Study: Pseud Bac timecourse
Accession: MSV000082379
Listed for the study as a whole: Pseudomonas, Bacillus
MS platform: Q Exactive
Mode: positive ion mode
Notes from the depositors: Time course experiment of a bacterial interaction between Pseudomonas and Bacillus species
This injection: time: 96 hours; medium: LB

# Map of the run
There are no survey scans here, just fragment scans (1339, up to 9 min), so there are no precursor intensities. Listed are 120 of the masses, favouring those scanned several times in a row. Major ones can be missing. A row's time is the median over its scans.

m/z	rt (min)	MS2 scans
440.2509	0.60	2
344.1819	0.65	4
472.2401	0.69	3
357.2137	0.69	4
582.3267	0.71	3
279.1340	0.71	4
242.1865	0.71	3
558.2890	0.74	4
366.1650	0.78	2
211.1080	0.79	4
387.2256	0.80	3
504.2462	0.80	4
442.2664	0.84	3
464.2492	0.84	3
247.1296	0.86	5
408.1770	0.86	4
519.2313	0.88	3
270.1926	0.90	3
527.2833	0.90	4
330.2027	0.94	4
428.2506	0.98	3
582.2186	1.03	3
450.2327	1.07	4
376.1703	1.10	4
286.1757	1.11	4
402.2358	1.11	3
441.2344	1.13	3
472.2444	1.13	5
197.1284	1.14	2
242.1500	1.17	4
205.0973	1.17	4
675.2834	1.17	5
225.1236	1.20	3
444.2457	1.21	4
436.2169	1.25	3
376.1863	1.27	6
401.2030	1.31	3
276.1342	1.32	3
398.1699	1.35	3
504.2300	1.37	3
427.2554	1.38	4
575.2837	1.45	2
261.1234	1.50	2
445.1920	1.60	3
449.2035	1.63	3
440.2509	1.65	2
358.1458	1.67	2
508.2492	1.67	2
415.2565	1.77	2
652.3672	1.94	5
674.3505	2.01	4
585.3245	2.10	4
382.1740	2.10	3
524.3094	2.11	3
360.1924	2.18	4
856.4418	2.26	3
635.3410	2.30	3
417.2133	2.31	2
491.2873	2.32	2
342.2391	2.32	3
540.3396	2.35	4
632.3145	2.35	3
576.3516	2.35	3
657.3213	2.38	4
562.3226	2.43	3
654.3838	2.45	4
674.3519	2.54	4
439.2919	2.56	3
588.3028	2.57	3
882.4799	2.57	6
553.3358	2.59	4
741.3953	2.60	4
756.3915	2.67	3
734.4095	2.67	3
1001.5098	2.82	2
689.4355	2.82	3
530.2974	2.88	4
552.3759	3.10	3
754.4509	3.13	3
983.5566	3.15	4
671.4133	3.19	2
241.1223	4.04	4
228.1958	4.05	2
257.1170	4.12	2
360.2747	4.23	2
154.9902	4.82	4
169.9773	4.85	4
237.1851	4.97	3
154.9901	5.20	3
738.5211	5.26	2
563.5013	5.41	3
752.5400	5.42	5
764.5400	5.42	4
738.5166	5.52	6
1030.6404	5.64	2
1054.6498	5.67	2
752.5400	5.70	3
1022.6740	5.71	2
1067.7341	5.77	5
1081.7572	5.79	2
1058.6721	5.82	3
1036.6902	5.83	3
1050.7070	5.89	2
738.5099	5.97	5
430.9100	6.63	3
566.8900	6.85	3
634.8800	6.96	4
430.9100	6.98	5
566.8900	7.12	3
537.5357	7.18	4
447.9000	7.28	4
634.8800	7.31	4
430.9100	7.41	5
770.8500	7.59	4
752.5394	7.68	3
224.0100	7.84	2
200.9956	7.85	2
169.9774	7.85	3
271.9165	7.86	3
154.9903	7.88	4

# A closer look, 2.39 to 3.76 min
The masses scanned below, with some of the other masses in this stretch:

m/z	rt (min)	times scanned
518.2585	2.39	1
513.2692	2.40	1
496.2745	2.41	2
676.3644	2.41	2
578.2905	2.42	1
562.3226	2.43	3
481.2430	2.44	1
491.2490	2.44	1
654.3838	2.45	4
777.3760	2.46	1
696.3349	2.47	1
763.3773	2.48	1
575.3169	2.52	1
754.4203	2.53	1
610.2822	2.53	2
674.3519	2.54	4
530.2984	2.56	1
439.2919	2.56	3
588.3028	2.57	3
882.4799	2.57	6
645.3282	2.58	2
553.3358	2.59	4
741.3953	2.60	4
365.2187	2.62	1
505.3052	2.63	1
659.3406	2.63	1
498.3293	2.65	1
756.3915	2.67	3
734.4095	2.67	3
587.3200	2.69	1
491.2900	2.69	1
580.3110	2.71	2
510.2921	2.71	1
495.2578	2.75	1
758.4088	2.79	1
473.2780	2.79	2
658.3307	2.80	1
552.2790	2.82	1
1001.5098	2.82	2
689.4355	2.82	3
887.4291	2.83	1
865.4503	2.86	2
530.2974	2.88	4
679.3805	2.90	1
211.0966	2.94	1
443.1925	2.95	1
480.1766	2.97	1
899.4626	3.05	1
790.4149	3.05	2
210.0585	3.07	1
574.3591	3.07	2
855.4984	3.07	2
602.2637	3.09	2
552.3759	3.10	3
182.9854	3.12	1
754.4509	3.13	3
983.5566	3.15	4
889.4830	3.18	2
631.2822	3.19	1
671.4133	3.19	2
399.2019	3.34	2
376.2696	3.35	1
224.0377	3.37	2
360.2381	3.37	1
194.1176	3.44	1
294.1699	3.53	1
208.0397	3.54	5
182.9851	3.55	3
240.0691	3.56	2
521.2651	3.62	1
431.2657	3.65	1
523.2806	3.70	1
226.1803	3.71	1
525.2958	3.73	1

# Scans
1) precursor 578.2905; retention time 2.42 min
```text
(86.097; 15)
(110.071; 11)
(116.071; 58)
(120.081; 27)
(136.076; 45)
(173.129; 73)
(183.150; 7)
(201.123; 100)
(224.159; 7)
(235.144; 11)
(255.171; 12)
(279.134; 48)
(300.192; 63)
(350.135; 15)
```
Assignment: Low-mass fragments fit 173.129 C8H17N2O2+, 136.076 C8H10NO+, 120.081 C8H10N+, 116.071 C5H10NO2+, 110.071 C5H8N3+, 86.097 C5H12N+. Possible markers: 136.076 (tyrosine immonium), 120.081 (phenylalanine immonium).

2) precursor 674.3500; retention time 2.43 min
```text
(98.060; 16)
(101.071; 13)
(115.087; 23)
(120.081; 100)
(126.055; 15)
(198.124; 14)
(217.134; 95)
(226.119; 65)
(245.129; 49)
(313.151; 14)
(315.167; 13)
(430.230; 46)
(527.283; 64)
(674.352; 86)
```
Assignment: Likely CC(C)C(NC(=O)C(CO)NC(=O)C(CCC(N)=O)NC(=O)C1CCCN1C(=O)C1CCCN1C(=O)C(N)Cc1ccccc1)C(=O)O or a close isomer (C32H47N7O9, [M+H]+). Estimated probability 0.75.
Peak formulas, by exact mass: 98.060 C5H8NO+; 101.071 C4H9N2O+; 115.087 C5H11N2O+; 120.081 C8H10N+; 126.055 C6H8NO2+; 198.124 C9H16N3O2+; 217.134 C13H17N2O+; 226.119 C10H16N3O3+; 245.129 C14H17N2O2+; 315.167 C13H23N4O5+; 430.230 C18H32N5O7+; 527.283 C23H39N6O8+; 674.352 C32H48N7O9+ precursor

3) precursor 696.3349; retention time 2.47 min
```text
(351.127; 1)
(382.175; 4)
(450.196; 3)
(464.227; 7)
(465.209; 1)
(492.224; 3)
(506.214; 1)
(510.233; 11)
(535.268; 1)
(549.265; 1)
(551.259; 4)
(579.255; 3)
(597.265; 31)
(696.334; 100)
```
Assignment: Comes out with scan 2, and together they fit one molecule, C32H47N7O9, as [M+H]+ there and [M+Na]+ here. [M+Na]+ of C32H47N7O9; a weak lead is CC(C)C(NC(=O)C(CO)NC(=O)C(CCC(N)=O)NC(=O)C1CCCN1C(=O)C1CCCN1C(=O)C(N)Cc1ccccc1)C(=O)O or something close to it. Estimated probability 0.64.

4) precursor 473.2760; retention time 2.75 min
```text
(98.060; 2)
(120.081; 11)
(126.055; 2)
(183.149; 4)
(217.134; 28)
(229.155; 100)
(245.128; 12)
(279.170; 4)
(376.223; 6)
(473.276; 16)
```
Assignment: Likely formula C25H36N4O5 ([M+H]+, ion C25H37N4O5+). Estimated probability 0.98.
Peak formulas, by exact mass: 120.081 C8H10N+; 217.134 C13H17N2O+; 229.155 C11H21N2O3+; 245.128 C14H17N2O2+; 376.223 C20H30N3O4+; 473.276 C25H37N4O5+ precursor
Ranked candidates for C25H36N4O5 [M+H]+: CCC(C)C(NC(=O)C1CCCN1C(=O)C(Cc1ccccc1)NC(=O)C1CCCN1)C(=O)O (in silico) (19%); CC(C)CC(NC(=O)C1CCCN1C(=O)C(Cc1ccccc1)NC(=O)C1CCCN1)C(=O)O (in silico) (3%); something else (78%)

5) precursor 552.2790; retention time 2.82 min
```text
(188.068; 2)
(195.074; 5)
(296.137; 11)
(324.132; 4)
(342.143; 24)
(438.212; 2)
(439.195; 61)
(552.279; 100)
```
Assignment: [M+Na]+ of C27H39N5O6; a weak lead is CC(C)CC(NC(=O)C1CCCN1C(=O)C(Cc1ccccc1)NC(=O)C1CCCN1C(=O)CN)C(=O)O or something close to it. Estimated probability 0.52. Class: Polypeptides.
Peak formulas, by exact mass: 195.074 C7H12N2NaO3+; 342.143 C16H21N3NaO4+; 439.195 C21H28N4NaO5+; 552.279 C27H39N5NaO6+ precursor

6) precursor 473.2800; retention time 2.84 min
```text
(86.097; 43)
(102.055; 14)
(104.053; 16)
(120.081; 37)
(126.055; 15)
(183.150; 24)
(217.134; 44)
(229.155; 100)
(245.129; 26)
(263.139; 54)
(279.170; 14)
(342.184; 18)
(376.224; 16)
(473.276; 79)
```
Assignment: Low-mass fragments fit 126.055 C6H8NO2+, 120.081 C8H10N+, 102.055 C4H8NO2+, 86.097 C5H12N+. Possible markers: 120.081 (phenylalanine immonium), 86.097 (leucine or isoleucine immonium). Formula candidates: C30H37N2O3+, score 0.45.

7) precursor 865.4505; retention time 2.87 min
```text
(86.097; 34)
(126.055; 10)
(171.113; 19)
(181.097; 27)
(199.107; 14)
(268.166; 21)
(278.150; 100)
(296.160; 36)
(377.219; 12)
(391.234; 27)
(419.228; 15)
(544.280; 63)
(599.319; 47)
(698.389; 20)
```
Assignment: Low-mass fragments fit 171.113 C8H15N2O2+, 126.055 C6H8NO2+, 86.097 C5H12N+. Possible markers: 86.097 (leucine or isoleucine immonium).

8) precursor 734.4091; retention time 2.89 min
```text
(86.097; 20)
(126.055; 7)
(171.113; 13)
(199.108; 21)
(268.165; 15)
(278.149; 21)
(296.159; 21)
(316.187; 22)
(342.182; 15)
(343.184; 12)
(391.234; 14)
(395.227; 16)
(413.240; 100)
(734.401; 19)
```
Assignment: Ion formula probably C35H56N7O10+. Estimated probability 0.55.
Peak formulas, by exact mass: 86.097 C5H12N+; 126.055 C6H8NO2+; 171.113 C8H15N2O2+; 199.108 C9H15N2O3+; 268.165 C13H22N3O3+; 278.149 C14H20N3O3+; 316.187 C14H26N3O5+; 342.182 C19H24N3O3+; 395.227 C18H35O9+; 734.401 C35H56N7O10+ precursor

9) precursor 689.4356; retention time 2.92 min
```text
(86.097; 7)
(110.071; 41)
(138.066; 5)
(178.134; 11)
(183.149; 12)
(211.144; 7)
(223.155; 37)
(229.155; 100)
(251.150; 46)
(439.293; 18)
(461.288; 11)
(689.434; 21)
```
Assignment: [M+H]+ of C34H56N8O7; a weak lead is CC(C)CC(NC(=O)C1CCCN1C(=O)C(CC(C)C)NC(=O)C1CCCN1C(=O)C(CC(C)C)NC(=O)C(N)Cc1cnc[nH]1)C(=O)O or something close to it. Estimated probability 0.51.
Peak formulas, by exact mass: 86.097 C5H12N+; 110.071 C5H8N3+; 138.066 C6H8N3O+; 178.134 C10H16N3+; 183.149 C10H19N2O+; 211.144 C11H19N2O2+; 223.155 C11H19N4O+; 229.155 C11H21N2O3+; 251.150 C12H19N4O2+; 461.288 C23H37N6O4+; 689.434 C34H57N8O7+ precursor
Ranked candidates for C34H56N8O7 [M+H]+: CC(C)CC(NC(=O)C1CCCN1C(=O)C(CC(C)C)NC(=O)C1CCCN1C(=O)C(CC(C)C)NC(=O)C(N)Cc1cnc[nH]1)C(=O)O (31%); CC(C)CC(N)C(=O)NC(Cc1cnc[nH]1)C(=O)NC(CC(C)C)C(=O)N1CCCC1C(=O)NC(CC(C)C)C(=O)N1CCCC1C(=O)O (4%); something else (65%)

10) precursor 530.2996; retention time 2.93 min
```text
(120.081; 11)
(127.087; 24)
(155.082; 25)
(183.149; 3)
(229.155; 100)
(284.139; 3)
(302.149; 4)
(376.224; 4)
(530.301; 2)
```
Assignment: Elutes with scan 5, and the two masses fit one molecule, C27H39N5O6, as [M+Na]+ there and [M+H]+ here. That would make the ion C27H40N5O6+.
Peak formulas, by exact mass: 120.081 C8H10N+; 127.087 C6H11N2O+; 155.082 C7H11N2O2+; 229.155 C11H21N2O3+; 376.224 C20H30N3O4+; 530.301 C27H40N5O6+ precursor
Ranked candidates for C27H39N5O6 [M+H]+: CCC(C)C(NC(=O)C1CCCN1C(=O)C(Cc1ccccc1)NC(=O)C1CCCN1C(=O)CN)C(=O)O (49%); CC(C)CC(NC(=O)C1CCCN1C(=O)C(Cc1ccccc1)NC(=O)C1CCCN1C(=O)CN)C(=O)O (21%); something else (30%)

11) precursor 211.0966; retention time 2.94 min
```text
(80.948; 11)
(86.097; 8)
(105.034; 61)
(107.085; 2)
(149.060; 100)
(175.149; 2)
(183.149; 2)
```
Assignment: [M+H]+ of C11H14O4, probably 2-(2-Hydroxyethoxy)ethyl benzoate, O=C(OCCOCCO)c1ccccc1. Estimated probability 0.81. Class: Benzene and substituted derivatives.
Peak formulas, by exact mass: 105.034 C7H5O+ benzoyl; 149.060 C9H9O2+
Ranked candidates for C11H14O4 [M+H]+: 2-(2-Hydroxyethoxy)ethyl benzoate, O=C(OCCOCCO)c1ccccc1 (81%); something else (19%)

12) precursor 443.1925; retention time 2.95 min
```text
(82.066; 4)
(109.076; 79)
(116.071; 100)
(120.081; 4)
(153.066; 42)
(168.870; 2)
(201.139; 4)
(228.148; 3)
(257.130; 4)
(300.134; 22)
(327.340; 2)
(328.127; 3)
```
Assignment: Likely formula C22H26N4O6 ([M+H]+, ion C22H27N4O6+). Estimated probability 0.95.
Peak formulas, by exact mass: 109.076 C6H9N2+; 116.071 C5H10NO2+; 120.081 C8H10N+; 153.066 C7H9N2O2+; 300.134 C16H18N3O3+

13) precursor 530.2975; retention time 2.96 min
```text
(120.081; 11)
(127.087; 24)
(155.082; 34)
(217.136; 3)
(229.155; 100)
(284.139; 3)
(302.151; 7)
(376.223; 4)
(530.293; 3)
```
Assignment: Appears at about the same time as scan 5, and together they fit one molecule, C27H39N5O6, as [M+Na]+ there and [M+H]+ here. So this ion is probably C27H40N5O6+.
Peak formulas, by exact mass: 120.081 C8H10N+; 127.087 C6H11N2O+; 155.082 C7H11N2O2+; 229.155 C11H21N2O3+; 302.151 C16H20N3O3+; 530.293 C27H40N5O6+ precursor
Ranked candidates for C27H39N5O6 [M+H]+: CCC(C)C(NC(=O)C1CCCN1C(=O)C(Cc1ccccc1)NC(=O)C1CCCN1C(=O)CN)C(=O)O (49%); CC(C)CC(NC(=O)C1CCCN1C(=O)C(Cc1ccccc1)NC(=O)C1CCCN1C(=O)CN)C(=O)O (21%); something else (30%)

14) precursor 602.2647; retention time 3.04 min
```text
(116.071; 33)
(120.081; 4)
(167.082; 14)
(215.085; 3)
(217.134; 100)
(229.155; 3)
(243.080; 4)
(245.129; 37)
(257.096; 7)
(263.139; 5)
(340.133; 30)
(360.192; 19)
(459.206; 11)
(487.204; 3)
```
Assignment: Likely formula C29H39N5O7S ([M+H]+, ion C29H40N5O7S+). Estimated probability 1.00.
Peak formulas, by exact mass: 116.071 C5H10NO2+; 120.081 C8H10N+; 167.082 C8H11N2O2+; 217.134 C13H17N2O+; 245.129 C14H17N2O2+; 263.139 C14H19N2O3+; 340.133 C15H22N3O4S+; 459.206 C23H31N4O4S+
Ranked candidates for C29H39N5O7S [M+H]+: CSCCC(NC(=O)C1CCC(=O)N1)C(=O)N1CCCC1C(=O)NC(Cc1ccccc1)C(=O)N1CCCC1C(=O)O (in silico) (22%); something else (78%)

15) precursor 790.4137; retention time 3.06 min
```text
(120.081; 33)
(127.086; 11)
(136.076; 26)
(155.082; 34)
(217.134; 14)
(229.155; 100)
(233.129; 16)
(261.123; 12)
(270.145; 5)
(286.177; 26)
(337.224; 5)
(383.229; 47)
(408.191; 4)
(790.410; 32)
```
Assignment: Likely CCC(C)C(NC(=O)C1CCCN1C(=O)CNC(=O)C1CCCN1C(=O)C(Cc1ccccc1)NC(=O)C1CCCN1C(=O)C(N)Cc1ccc(O)cc1)C(=O)O or a close isomer (C41H55N7O9, [M+H]+). Estimated probability 0.76.
Peak formulas, by exact mass: 120.081 C8H10N+; 127.086 C6H11N2O+; 136.076 C8H10NO+; 155.082 C7H11N2O2+; 217.134 C13H17N2O+; 229.155 C11H21N2O3+; 233.129 C13H17N2O2+; 261.123 C14H17N2O3+; 408.191 C23H26N3O4+; 790.410 C41H56N7O9+ precursor

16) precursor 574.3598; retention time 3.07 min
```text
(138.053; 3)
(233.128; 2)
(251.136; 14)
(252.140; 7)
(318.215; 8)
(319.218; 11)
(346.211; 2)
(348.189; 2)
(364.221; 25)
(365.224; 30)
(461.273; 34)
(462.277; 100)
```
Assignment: The ion is C28H49N5NaO6+. This scan alone may not settle the call.

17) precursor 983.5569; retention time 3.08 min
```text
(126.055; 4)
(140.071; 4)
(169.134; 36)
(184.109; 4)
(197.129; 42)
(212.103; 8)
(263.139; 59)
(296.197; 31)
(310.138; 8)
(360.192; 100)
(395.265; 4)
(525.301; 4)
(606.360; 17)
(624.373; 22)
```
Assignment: Likely formula C48H74N10O12 ([M+H]+, ion C48H75N10O12+). Estimated probability 0.81.
Peak formulas, by exact mass: 169.134 C9H17N2O+; 197.129 C10H17N2O2+; 212.103 C9H14N3O3+; 263.139 C14H19N2O3+; 296.197 C15H26N3O3+; 310.138 C10H16N9O3+

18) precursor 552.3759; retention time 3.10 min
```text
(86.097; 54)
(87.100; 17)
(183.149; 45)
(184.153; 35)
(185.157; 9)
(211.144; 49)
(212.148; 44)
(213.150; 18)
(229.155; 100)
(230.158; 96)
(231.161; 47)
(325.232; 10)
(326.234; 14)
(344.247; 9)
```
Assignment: Likely formula C28H49N5O6 ([M+H]+, ion C28H50N5O6+). Estimated probability 0.92.
Peak formulas, by exact mass: 86.097 C5H12N+; 183.149 C10H19N2O+; 211.144 C11H19N2O2+; 229.155 C11H21N2O3+; 326.234 C18H32NO4+
Ranked candidates for C28H49N5O6 [M+H]+: CCC(C)C(N)C(=O)N1CCCC1C(=O)NC(C(=O)N1CCCC1C(=O)NC(C(=O)O)C(C)CC)C(C)CC (in silico) (12%); CC(C)CC(N)C(=O)N1CCCC1C(=O)NC(CC(C)C)C(=O)N1CCCC1C(=O)NC(CC(C)C)C(=O)O (4%); something else (84%)

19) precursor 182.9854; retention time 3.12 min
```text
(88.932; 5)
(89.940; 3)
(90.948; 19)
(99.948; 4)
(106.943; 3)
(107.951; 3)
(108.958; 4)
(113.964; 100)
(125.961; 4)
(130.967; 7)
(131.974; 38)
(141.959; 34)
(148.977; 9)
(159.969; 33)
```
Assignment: Likely inorganic or metal-containing ion. Estimated probability 0.80.

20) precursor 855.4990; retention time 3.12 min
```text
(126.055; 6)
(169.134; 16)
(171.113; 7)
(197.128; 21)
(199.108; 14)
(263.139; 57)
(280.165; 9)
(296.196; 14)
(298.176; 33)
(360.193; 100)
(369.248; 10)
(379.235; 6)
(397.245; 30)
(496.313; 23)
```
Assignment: [M+H]+ of C43H66N8O10; a weak lead is CC(C)C(NC(=O)C(NC(=O)C1CCCN1C(=O)C(N)C(C)O)C(C)C)C(=O)NC(C(=O)N1CCCC1C(=O)N1CCCC1C(=O)NC(Cc1ccccc1)C(=O)O)C(C)C or something close to it. Estimated probability 0.64.
Peak formulas, by exact mass: 126.055 C6H8NO2+; 169.134 C9H17N2O+; 171.113 C8H15N2O2+; 197.128 C10H17N2O2+; 199.108 C9H15N2O3+; 263.139 C14H19N2O3+; 280.165 C14H22N3O3+; 296.196 C15H26N3O3+; 298.176 C14H24N3O4+

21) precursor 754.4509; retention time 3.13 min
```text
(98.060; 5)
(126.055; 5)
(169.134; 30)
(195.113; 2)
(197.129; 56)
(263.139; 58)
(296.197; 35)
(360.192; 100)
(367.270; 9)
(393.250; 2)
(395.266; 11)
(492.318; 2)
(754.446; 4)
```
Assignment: Ion formula probably C39H60N7O8+. Estimated probability 0.69.
Peak formulas, by exact mass: 98.060 C5H8NO+; 126.055 C6H8NO2+; 169.134 C9H17N2O+; 197.129 C10H17N2O2+; 263.139 C14H19N2O3+; 296.197 C15H26N3O3+; 395.266 C20H35N4O4+; 754.446 C39H60N7O8+ precursor
Ranked candidates for C39H59N7O8 [M+H]+: CC(C)C(NC(=O)C1CCCN1)C(=O)NC(C(=O)NC(C(=O)N1CCCC1C(=O)N1CCCC1C(=O)NC(Cc1ccccc1)C(=O)O)C(C)C)C(C)C (in silico) (7%); CC(C)C(N)C(=O)N1CCCC1C(=O)NC(C(=O)NC(C(=O)N1CCCC1C(=O)N1CCCC1C(=O)NC(Cc1ccccc1)C(=O)O)C(C)C)C(C)C (in silico) (3%); something else (90%)

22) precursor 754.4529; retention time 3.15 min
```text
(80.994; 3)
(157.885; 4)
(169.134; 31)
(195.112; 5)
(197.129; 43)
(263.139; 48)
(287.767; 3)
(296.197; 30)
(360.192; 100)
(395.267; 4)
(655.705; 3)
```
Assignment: Ion formula probably C39H60N7O8+. Estimated probability 0.69.
Peak formulas, by exact mass: 169.134 C9H17N2O+; 195.112 C10H15N2O2+; 197.129 C10H17N2O2+; 263.139 C14H19N2O3+; 296.197 C15H26N3O3+
Ranked candidates for C39H59N7O8 [M+H]+: CC(C)C(NC(=O)C1CCCN1)C(=O)NC(C(=O)NC(C(=O)N1CCCC1C(=O)N1CCCC1C(=O)NC(Cc1ccccc1)C(=O)O)C(C)C)C(C)C (in silico) (7%); CC(C)C(N)C(=O)N1CCCC1C(=O)NC(C(=O)NC(C(=O)N1CCCC1C(=O)N1CCCC1C(=O)NC(Cc1ccccc1)C(=O)O)C(C)C)C(C)C (in silico) (3%); something else (90%)

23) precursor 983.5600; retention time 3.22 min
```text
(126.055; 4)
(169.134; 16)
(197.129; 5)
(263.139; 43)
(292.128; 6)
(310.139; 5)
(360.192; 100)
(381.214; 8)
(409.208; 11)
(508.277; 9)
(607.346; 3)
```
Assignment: Ion formula probably C48H75N10O12+. This scan alone may not settle the call. Estimated probability 0.61.
Peak formulas, by exact mass: 169.134 C9H17N2O+; 197.129 C10H17N2O2+; 263.139 C14H19N2O3+; 310.139 C14H20N3O5+

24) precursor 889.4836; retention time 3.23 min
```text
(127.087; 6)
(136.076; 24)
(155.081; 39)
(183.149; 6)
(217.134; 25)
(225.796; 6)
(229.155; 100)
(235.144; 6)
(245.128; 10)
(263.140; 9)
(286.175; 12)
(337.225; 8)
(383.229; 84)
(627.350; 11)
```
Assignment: [M+H]+ of C46H64N8O10; a weak lead is CCC(C)C(NC(=O)C1CCCN1C(=O)CNC(=O)C1CCCN1C(=O)C(Cc1ccccc1)NC(=O)C1CCCN1C(=O)C(Cc1ccc(O)cc1)NC(=O)C(N)C(C)C)C(=O)O or something close to it. Estimated probability 0.51.
Peak formulas, by exact mass: 127.087 C6H11N2O+; 136.076 C8H10NO+; 155.081 C7H11N2O2+; 183.149 C10H19N2O+; 217.134 C13H17N2O+; 229.155 C11H21N2O3+; 235.144 C13H19N2O2+; 245.128 C14H17N2O2+; 286.175 C13H24N3O4+
Ranked candidates for C46H64N8O10 [M+H]+: CCC(C)C(NC(=O)C1CCCN1C(=O)CNC(=O)C1CCCN1C(=O)C(Cc1ccccc1)NC(=O)C1CCCN1C(=O)C(Cc1ccc(O)cc1)NC(=O)C(N)C(C)C)C(=O)O (37%); CCC(C)C(NC(=O)C1CCCN1C(=O)CNC(=O)C1CCCN1C(=O)C(Cc1ccccc1)NC(=O)C1CCCN1C(=O)C(NC(=O)C(N)Cc1ccc(O)cc1)C(C)C)C(=O)O (in silico) (3%); something else (60%)

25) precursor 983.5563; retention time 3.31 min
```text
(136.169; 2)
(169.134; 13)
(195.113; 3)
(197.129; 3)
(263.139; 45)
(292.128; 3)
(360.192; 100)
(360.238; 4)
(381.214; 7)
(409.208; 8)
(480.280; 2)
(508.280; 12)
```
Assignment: Ion formula probably C48H75N10O12+. Another ion of the same compound would help confirm this. Estimated probability 0.70.
Peak formulas, by exact mass: 169.134 C9H17N2O+; 263.139 C14H19N2O3+

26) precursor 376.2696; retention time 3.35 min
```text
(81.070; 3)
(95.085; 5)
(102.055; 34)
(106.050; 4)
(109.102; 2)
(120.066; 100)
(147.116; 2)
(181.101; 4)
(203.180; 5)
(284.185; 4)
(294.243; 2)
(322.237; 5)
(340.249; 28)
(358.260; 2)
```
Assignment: Likely formula C19H37NO6 ([M+H]+, ion C19H38NO6+). Estimated probability 0.96.
Peak formulas, by exact mass: 95.085 C7H11+; 102.055 C4H8NO2+; 106.050 C3H8NO3+; 120.066 C4H10NO3+; 203.180 C15H23+; 322.237 C19H32NO3+; 340.249 C19H34NO4+

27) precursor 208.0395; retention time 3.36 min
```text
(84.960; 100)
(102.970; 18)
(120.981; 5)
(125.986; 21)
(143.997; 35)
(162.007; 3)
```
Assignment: Reads as calcium adduct ion (CaC7H10N3O2+). Estimated probability 0.80.

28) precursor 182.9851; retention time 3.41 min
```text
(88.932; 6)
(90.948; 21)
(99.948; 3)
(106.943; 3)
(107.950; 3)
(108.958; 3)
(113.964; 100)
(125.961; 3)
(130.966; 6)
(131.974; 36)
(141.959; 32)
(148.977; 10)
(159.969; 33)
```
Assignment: Likely inorganic or metal-containing ion. Estimated probability 0.80.

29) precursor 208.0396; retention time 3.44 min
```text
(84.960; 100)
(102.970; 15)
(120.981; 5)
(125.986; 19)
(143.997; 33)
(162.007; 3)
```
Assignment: Reads as calcium adduct ion (CaC7H10N3O2+). Estimated probability 0.80.

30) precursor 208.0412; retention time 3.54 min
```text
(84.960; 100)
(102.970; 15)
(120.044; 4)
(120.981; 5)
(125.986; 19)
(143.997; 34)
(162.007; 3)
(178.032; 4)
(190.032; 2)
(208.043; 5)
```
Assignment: Likely inorganic or metal-containing ion. Estimated probability 0.80.

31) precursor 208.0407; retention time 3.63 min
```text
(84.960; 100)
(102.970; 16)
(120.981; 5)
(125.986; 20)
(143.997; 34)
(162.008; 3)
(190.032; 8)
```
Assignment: Likely inorganic or metal-containing ion. Estimated probability 0.80.

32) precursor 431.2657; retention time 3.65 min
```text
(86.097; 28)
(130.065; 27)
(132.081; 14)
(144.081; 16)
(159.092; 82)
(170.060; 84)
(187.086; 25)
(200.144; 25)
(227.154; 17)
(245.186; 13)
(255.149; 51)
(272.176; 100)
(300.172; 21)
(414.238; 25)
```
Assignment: The ion is C23H35N4O4+. Estimated probability 1.00.
Peak formulas, by exact mass: 86.097 C5H12N+; 130.065 C9H8N+; 132.081 C9H10N+; 144.081 C10H10N+; 159.092 C10H11N2+; 170.060 C11H8NO+; 187.086 C11H11N2O+; 200.144 C14H18N+; 227.154 C15H19N2+; 245.186 C12H25N2O3+; 255.149 C16H19N2O+; 272.176 C16H22N3O+; 414.238 C23H32N3O4+

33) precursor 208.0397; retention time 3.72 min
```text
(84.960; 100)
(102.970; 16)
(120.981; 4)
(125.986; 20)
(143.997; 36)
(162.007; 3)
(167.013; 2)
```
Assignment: Reads as calcium adduct ion (CaC7H10N3O2+). Estimated probability 0.80.

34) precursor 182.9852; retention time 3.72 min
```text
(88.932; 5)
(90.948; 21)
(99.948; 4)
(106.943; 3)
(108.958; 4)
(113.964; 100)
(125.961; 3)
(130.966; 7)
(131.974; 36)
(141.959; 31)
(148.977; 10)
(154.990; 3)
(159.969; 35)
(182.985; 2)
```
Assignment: Likely inorganic or metal-containing ion. Estimated probability 0.80.

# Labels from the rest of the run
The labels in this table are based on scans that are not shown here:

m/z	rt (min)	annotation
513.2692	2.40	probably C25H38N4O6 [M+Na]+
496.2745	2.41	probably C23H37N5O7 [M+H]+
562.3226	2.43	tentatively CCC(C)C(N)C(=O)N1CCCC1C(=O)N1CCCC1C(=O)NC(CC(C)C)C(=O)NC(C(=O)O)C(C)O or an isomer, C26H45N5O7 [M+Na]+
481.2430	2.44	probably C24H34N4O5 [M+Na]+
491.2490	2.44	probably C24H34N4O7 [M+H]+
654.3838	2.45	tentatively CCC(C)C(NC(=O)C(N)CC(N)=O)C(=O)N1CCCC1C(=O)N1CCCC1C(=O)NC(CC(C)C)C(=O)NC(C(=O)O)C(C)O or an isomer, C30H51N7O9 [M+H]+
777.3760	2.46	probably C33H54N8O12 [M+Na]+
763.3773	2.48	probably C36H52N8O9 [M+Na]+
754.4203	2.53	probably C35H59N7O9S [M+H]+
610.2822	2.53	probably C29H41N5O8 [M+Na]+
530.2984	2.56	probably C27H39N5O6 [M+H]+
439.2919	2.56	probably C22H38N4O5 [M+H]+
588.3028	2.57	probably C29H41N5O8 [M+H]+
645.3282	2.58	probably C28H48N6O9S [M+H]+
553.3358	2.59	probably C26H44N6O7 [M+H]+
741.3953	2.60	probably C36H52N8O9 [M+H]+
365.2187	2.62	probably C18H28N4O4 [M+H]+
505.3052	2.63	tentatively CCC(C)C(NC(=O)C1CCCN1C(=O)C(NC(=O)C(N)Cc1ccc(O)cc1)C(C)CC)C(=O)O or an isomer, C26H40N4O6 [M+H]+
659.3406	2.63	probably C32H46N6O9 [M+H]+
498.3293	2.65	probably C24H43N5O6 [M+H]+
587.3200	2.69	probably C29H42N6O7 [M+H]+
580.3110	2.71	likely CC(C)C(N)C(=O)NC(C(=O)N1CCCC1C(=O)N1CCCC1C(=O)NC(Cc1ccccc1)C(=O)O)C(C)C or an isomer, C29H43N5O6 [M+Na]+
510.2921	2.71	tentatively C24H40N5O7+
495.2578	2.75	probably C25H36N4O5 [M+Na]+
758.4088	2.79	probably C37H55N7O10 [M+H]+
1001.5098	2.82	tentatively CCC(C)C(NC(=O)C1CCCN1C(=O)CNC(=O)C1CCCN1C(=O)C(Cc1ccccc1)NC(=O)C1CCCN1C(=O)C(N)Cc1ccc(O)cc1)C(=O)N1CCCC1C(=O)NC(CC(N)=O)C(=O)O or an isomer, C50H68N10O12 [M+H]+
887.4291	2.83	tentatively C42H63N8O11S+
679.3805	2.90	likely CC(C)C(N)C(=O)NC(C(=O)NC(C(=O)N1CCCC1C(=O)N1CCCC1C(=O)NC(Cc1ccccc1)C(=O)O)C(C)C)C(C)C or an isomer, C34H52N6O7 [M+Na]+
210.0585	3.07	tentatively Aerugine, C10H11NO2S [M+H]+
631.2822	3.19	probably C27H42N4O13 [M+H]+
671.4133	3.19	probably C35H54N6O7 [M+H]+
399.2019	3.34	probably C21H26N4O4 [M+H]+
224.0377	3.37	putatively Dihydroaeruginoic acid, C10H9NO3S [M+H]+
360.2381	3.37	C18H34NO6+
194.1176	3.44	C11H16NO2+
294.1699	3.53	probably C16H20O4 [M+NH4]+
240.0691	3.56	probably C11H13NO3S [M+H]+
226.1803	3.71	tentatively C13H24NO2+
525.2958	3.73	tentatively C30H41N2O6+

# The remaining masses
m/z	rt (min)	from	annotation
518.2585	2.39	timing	probably [M+Na]+ of the molecule that gives 496.2745 (C23H37N5O7)
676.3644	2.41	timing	probably [M+Na]+ of the molecule that gives 654.3838 (C30H51N7O9)
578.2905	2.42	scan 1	unknown
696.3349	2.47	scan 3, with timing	probably [M+Na]+ of the molecule that gives 674.3519 (C32H47N7O9)
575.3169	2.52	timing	probably [M+Na]+ of the molecule that gives 553.3358 (C26H44N6O7)
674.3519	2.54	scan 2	likely CC(C)C(NC(=O)C(CO)NC(=O)C(CCC(N)=O)NC(=O)C1CCCN1C(=O)C1CCCN1C(=O)C(N)Cc1ccccc1)C(=O)O or an isomer, C32H47N7O9 [M+H]+
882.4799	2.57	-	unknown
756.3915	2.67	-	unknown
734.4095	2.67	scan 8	tentatively C35H56N7O10+
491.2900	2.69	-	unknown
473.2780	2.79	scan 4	probably C25H36N4O5 [M+H]+
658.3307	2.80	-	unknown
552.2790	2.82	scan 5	tentatively CC(C)CC(NC(=O)C1CCCN1C(=O)C(Cc1ccccc1)NC(=O)C1CCCN1C(=O)CN)C(=O)O or an isomer, C27H39N5O6 [M+Na]+
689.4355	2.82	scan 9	tentatively CC(C)CC(NC(=O)C1CCCN1C(=O)C(CC(C)C)NC(=O)C1CCCN1C(=O)C(CC(C)C)NC(=O)C(N)Cc1cnc[nH]1)C(=O)O or an isomer, C34H56N8O7 [M+H]+
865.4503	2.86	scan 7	unknown
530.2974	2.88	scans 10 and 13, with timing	probably [M+H]+ of the molecule that gives 552.2790 (C27H39N5O6)
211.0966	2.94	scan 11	likely 2-(2-Hydroxyethoxy)ethyl benzoate, C11H14O4 [M+H]+, usually a lab contaminant
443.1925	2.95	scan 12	probably C22H26N4O6 [M+H]+
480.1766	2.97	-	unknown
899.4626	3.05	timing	probably [M+2Na-H]+ of the molecule that gives 855.4984 (C43H66N8O10)
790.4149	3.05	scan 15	likely CCC(C)C(NC(=O)C1CCCN1C(=O)CNC(=O)C1CCCN1C(=O)C(Cc1ccccc1)NC(=O)C1CCCN1C(=O)C(N)Cc1ccc(O)cc1)C(=O)O or an isomer, C41H55N7O9 [M+H]+
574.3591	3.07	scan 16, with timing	probably [M+Na]+ of the molecule that gives 552.3759 (C28H49N5O6)
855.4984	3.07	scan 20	tentatively CC(C)C(NC(=O)C(NC(=O)C1CCCN1C(=O)C(N)C(C)O)C(C)C)C(=O)NC(C(=O)N1CCCC1C(=O)N1CCCC1C(=O)NC(Cc1ccccc1)C(=O)O)C(C)C or an isomer, C43H66N8O10 [M+H]+
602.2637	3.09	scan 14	probably C29H39N5O7S [M+H]+
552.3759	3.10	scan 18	probably C28H49N5O6 [M+H]+
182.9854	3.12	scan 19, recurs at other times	probably an inorganic or metal-containing ion (perhaps background, or a peak's tail)
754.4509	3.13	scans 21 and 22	tentatively C39H60N7O8+
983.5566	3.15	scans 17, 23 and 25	probably C48H74N10O12 [M+H]+
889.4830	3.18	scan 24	tentatively CCC(C)C(NC(=O)C1CCCN1C(=O)CNC(=O)C1CCCN1C(=O)C(Cc1ccccc1)NC(=O)C1CCCN1C(=O)C(Cc1ccc(O)cc1)NC(=O)C(N)C(C)C)C(=O)O or an isomer, C46H64N8O10 [M+H]+
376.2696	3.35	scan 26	probably C19H37NO6 [M+H]+
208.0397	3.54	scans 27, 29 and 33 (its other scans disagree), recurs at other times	probably a calcium adduct ion (perhaps background, or a peak's tail)
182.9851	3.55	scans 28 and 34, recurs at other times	probably an inorganic or metal-containing ion (perhaps background, or a peak's tail)
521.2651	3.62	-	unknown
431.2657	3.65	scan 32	C23H35N4O4+
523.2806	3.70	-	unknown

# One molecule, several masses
- At 2.41 min, 2 masses probably come from one molecule, C23H37N5O7: 496.2745 [M+H]+ and 518.2585 [M+Na]+.
- At 2.45 min, 2 masses probably come from one molecule, tentatively CCC(C)C(NC(=O)C(N)CC(N)=O)C(=O)N1CCCC1C(=O)N1CCCC1C(=O)NC(CC(C)C)C(=O)NC(C(=O)O)C(C)O or an isomer (C30H51N7O9): 654.3838 [M+H]+ and 676.3644 [M+Na]+.
- At 2.54 min, 2 masses probably come from one molecule, likely CC(C)C(NC(=O)C(CO)NC(=O)C(CCC(N)=O)NC(=O)C1CCCN1C(=O)C1CCCN1C(=O)C(N)Cc1ccccc1)C(=O)O or an isomer (C32H47N7O9): 674.3519 [M+H]+ and 696.3349 [M+Na]+.
- At 2.59 min, 2 masses probably come from one molecule, C26H44N6O7: 553.3358 [M+H]+ and 575.3169 [M+Na]+.
- At 2.82 min, 2 masses probably come from one molecule, tentatively CC(C)CC(NC(=O)C1CCCN1C(=O)C(Cc1ccccc1)NC(=O)C1CCCN1C(=O)CN)C(=O)O or an isomer (C27H39N5O6): 552.2790 [M+Na]+ and 530.2974 [M+H]+.
- At 3.07 min, 2 masses probably come from one molecule, tentatively CC(C)C(NC(=O)C(NC(=O)C1CCCN1C(=O)C(N)C(C)O)C(C)C)C(=O)NC(C(=O)N1CCCC1C(=O)N1CCCC1C(=O)NC(Cc1ccccc1)C(=O)O)C(C)C or an isomer (C43H66N8O10): 855.4984 [M+H]+ and 899.4626 [M+2Na-H]+.
- At 3.10 min, 2 masses probably come from one molecule, C28H49N5O6: 552.3759 [M+H]+ and 574.3591 [M+Na]+.